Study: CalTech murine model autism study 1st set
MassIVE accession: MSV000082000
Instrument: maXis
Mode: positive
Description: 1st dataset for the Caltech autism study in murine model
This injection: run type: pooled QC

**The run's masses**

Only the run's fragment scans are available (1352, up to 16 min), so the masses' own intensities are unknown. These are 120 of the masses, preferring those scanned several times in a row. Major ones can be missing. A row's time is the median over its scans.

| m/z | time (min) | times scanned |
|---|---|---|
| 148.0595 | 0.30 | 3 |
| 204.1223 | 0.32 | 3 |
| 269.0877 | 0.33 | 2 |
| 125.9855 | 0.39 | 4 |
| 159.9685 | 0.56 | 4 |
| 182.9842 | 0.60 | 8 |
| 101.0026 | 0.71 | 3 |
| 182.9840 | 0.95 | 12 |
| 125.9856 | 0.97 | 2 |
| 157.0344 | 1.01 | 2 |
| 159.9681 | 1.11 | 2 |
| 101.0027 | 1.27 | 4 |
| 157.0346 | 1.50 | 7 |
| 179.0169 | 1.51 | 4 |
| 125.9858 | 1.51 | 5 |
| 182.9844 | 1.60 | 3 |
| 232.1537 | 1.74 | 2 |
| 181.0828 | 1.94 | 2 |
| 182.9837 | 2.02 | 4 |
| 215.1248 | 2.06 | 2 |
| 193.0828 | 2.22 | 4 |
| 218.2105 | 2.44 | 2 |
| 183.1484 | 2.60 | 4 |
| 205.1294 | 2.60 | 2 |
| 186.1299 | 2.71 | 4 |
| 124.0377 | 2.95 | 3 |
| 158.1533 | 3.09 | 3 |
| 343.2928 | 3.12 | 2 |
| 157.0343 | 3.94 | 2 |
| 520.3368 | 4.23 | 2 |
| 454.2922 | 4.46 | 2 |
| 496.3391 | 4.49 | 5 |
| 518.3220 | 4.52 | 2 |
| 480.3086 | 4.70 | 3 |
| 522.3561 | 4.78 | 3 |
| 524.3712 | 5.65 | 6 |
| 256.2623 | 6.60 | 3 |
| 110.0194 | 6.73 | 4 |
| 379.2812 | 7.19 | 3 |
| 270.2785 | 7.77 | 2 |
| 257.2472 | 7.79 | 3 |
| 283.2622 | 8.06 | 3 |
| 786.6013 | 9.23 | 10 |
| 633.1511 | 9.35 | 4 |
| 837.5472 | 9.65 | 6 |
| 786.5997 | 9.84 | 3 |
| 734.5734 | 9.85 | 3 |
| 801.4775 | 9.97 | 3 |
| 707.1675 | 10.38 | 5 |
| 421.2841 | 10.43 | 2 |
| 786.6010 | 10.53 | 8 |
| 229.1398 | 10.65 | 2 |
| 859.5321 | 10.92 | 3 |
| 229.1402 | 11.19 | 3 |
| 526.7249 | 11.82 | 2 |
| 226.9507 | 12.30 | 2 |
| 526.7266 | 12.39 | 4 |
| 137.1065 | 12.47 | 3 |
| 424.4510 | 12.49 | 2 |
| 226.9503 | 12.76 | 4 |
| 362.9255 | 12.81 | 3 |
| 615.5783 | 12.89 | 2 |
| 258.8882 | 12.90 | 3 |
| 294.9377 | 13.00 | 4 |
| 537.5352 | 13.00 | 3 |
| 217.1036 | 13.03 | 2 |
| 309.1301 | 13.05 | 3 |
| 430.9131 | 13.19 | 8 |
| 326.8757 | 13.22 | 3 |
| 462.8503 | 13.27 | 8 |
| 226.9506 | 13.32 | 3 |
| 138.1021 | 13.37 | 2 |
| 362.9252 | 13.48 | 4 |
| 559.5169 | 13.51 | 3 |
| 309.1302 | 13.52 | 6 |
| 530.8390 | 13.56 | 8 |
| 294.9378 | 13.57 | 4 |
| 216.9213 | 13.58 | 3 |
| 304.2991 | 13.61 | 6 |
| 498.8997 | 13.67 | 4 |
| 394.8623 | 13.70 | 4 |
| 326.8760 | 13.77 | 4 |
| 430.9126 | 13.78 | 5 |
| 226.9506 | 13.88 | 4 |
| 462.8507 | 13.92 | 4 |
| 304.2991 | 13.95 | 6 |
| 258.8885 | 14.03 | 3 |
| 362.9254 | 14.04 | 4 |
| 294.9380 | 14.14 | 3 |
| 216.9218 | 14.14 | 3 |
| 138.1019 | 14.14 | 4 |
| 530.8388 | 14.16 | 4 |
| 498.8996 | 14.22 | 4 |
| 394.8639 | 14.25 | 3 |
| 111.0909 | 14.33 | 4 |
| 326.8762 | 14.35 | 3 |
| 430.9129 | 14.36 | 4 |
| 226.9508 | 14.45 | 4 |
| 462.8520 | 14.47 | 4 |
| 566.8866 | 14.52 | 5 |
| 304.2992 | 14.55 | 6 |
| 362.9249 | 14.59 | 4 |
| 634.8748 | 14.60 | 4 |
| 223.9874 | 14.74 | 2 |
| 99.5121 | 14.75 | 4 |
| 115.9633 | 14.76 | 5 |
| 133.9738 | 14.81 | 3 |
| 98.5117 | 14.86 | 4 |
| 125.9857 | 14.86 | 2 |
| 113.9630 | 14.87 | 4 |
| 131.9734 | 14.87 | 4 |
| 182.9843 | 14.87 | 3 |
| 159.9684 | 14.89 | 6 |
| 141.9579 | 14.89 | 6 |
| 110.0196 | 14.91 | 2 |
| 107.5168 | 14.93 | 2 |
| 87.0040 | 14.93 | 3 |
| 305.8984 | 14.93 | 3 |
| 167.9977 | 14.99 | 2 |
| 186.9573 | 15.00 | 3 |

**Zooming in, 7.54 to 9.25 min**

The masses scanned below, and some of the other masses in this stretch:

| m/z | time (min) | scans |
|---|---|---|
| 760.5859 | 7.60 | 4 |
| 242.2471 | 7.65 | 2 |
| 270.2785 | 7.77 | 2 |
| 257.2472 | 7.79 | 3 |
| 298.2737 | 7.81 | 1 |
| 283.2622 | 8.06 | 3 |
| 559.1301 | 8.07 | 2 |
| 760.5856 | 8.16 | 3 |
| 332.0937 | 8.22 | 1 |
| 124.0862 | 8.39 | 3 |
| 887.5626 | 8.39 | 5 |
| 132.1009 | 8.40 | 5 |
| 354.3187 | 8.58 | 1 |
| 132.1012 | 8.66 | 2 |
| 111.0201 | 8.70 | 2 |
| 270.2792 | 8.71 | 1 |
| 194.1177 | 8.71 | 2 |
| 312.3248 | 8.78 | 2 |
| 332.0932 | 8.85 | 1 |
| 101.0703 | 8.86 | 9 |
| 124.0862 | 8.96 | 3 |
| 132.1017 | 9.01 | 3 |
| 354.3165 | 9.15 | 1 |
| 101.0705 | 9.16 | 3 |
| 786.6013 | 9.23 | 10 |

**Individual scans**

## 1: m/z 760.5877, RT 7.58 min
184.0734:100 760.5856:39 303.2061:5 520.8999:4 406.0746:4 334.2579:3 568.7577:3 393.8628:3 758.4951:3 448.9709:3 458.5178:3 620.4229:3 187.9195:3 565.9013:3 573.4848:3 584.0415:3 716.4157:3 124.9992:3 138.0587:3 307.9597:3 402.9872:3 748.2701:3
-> Lipid: PC 34:1 (C42H82NO8P, [M+H]+). Sum composition; the individual chains are not resolved.
Peak assignments: 760.5856 C42H83NO8P+ precursor | 303.2061 C16H32O3P+ | 184.0734 C5H15NO4P+

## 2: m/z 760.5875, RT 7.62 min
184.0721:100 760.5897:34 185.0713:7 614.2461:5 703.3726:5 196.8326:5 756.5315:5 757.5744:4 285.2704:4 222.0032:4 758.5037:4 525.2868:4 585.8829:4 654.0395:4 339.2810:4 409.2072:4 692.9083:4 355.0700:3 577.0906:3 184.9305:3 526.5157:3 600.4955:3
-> phosphatidylcholine; PC 34:1; C42H82NO8P; [M+H]+.
Peak assignments: 760.5897 C42H83NO8P+ precursor | 184.0721 C5H15NO4P+

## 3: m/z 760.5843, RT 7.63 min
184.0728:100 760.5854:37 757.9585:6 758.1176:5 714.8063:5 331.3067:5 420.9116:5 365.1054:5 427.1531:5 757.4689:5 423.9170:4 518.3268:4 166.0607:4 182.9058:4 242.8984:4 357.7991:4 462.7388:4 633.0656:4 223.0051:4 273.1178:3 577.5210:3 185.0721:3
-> Fragments are those of a phosphatidylcholine. Mass fits PC 34:1, C42H82NO8P, as [M+H]+.
Peak assignments: 760.5854 C42H83NO8P+ precursor | 184.0728 C5H15NO4P+

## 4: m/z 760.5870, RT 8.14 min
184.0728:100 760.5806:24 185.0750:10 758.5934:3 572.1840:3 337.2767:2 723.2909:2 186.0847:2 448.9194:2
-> Level 3: PC 34:1 | C42H82NO8P | [M+H]+.
Peak assignments: 760.5806 C42H83NO8P+ precursor | 184.0728 C5H15NO4P+

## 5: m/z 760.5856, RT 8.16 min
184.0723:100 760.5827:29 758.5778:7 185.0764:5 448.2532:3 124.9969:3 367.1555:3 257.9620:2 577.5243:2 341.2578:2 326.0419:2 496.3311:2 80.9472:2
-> Level 3: PC 34:1 | C42H82NO8P | [M+H]+.
Peak assignments: 760.5827 C42H83NO8P+ precursor | 184.0723 C5H15NO4P+

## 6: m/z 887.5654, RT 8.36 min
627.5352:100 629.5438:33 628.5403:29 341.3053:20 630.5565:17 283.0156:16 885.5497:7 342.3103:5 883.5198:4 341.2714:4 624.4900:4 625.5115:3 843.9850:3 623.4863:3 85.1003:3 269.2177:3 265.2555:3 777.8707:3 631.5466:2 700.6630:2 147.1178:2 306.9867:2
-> Ion C47H84O13P+, likely [M+H]+ of C47H83O13P; structure open. Likely class: Glycerophospholipids.
Peak assignments: 630.5565 C41H74O4+• | 627.5352 C41H71O4+ | 341.3053 C21H41O3+ | 283.0156 C15H8O4P+

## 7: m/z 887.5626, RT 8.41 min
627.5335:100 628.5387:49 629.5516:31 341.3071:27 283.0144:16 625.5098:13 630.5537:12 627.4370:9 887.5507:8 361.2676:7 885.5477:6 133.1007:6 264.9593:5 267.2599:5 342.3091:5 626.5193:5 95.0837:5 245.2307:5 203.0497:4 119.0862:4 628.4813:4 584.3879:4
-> Probably PI 38:4, C47H83O13P, as [M+H]+.
Peak assignments: 629.5516 C41H73O4+ | 627.5335 C41H71O4+ | 627.4370 C35H64O7P+ | 283.0144 C15H8O4P+ | 133.1007 C10H13+ | 119.0862 C9H11+

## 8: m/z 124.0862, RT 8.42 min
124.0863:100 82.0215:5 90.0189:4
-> Ion formula probably C6H10N3+. A better scan would help confirm this.

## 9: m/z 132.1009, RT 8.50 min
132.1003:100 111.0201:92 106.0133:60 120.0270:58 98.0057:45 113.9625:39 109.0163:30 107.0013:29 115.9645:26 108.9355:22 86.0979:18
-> Ion formula probably C6H14NO2+. Much of the strong signal is not assigned to this ion.

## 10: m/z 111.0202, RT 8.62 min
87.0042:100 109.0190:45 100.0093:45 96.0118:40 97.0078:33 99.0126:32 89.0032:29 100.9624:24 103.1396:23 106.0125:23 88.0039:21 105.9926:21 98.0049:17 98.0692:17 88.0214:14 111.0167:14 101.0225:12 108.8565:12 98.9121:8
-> Ion formula probably C2H8O3P+. A better scan would help confirm this. Much of the strong signal is not assigned to this ion.

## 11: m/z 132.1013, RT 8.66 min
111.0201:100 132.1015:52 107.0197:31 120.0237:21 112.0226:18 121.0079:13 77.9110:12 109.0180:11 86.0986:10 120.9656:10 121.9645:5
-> Ion formula probably C6H14NO2+. Much of the strong signal is not assigned to this ion.

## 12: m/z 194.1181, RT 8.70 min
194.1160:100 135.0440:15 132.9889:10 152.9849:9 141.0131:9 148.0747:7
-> Ion C11H16NO2+, likely [M+H]+ of C11H15NO2; structure open.

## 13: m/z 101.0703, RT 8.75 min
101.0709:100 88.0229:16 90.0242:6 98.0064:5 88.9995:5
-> Ion formula probably C4H9N2O+. A better scan would help confirm this.

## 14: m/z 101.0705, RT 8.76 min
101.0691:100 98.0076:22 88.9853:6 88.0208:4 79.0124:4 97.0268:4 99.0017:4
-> The ion is C4H9N2O+. A better scan would help confirm this.

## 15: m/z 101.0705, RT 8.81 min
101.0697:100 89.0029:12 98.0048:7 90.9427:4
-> Ion formula probably C4H9N2O+. A better scan would help confirm this.

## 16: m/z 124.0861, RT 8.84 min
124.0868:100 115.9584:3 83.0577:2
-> The ion is C6H10N3+. A better scan would help confirm this.

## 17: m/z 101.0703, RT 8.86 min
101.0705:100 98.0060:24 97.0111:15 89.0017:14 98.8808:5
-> Ion formula probably C4H9N2O+. A better scan would help confirm this.

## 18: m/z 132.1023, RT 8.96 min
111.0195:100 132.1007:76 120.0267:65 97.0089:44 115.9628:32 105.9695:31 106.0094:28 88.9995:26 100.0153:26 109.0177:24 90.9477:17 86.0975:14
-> The ion is C6H14NO2+. A better scan would help confirm this. Much of the strong signal is not assigned to this ion.

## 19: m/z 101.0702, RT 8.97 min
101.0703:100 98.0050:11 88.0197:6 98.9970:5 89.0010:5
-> Ion formula probably C4H9N2O+. A better scan would help confirm this.

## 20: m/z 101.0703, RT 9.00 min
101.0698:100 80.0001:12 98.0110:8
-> Ion formula probably C4H9N2O+. A better scan would help confirm this.

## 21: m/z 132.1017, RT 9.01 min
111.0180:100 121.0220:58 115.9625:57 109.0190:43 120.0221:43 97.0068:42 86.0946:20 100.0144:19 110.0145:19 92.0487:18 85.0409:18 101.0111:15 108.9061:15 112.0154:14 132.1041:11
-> The ion is C6H14NO2+. Much of the strong signal is not assigned to this ion.

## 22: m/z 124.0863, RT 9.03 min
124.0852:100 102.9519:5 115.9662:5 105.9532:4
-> Ion formula probably C6H10N3+. A better scan would help confirm this.

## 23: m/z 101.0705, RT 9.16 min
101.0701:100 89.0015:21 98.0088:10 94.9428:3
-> Ion formula probably C4H9N2O+. A better scan would help confirm this.

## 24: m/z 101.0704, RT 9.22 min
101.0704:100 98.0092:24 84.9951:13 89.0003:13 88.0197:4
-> Ion formula probably C4H9N2O+. A better scan would help confirm this.

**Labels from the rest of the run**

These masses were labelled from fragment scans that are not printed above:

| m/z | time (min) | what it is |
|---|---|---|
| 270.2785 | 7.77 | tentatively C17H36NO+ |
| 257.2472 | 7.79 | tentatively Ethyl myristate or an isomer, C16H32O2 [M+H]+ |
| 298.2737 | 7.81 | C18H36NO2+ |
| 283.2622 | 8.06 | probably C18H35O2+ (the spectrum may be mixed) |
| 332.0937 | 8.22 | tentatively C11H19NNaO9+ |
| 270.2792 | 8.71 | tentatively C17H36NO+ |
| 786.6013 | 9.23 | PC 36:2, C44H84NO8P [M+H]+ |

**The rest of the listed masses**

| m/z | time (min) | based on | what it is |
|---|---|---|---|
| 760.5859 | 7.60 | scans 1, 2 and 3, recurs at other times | PC 34:1, C42H82NO8P [M+H]+ (perhaps background, or a peak's tail) |
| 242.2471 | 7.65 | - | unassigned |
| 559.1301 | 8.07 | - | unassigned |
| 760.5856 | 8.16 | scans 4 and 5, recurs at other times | PC 34:1, C42H82NO8P [M+H]+ (perhaps background, or a peak's tail) |
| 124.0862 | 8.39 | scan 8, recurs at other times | tentatively C6H10N3+ (perhaps background, or a peak's tail) |
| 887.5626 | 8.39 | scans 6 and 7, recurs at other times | likely PI 38:4, C47H83O13P [M+H]+ (perhaps background, or a peak's tail) |
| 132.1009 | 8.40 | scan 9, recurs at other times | tentatively C6H14NO2+ (the spectrum may be mixed) (perhaps background, or a peak's tail) |
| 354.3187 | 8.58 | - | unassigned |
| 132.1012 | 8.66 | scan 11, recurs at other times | tentatively C6H14NO2+ (the spectrum may be mixed) (perhaps background, or a peak's tail) |
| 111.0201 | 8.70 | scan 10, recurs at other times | tentatively C2H8O3P+ (the spectrum may be mixed) (perhaps background, or a peak's tail) |
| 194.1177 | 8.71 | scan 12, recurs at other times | probably C11H15NO2 [M+H]+ (perhaps background, or a peak's tail) |
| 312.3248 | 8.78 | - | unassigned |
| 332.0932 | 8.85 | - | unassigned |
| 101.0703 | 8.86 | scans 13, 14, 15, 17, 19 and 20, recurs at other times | tentatively C4H9N2O+ (perhaps background, or a peak's tail) |
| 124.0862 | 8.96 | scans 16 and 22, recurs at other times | probably C6H10N3+ (perhaps background, or a peak's tail) |
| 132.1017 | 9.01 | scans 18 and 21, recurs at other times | probably C6H14NO2+ (the spectrum may be mixed) (perhaps background, or a peak's tail) |
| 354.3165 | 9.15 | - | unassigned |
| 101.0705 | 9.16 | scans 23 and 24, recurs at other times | tentatively C4H9N2O+ (perhaps background, or a peak's tail) |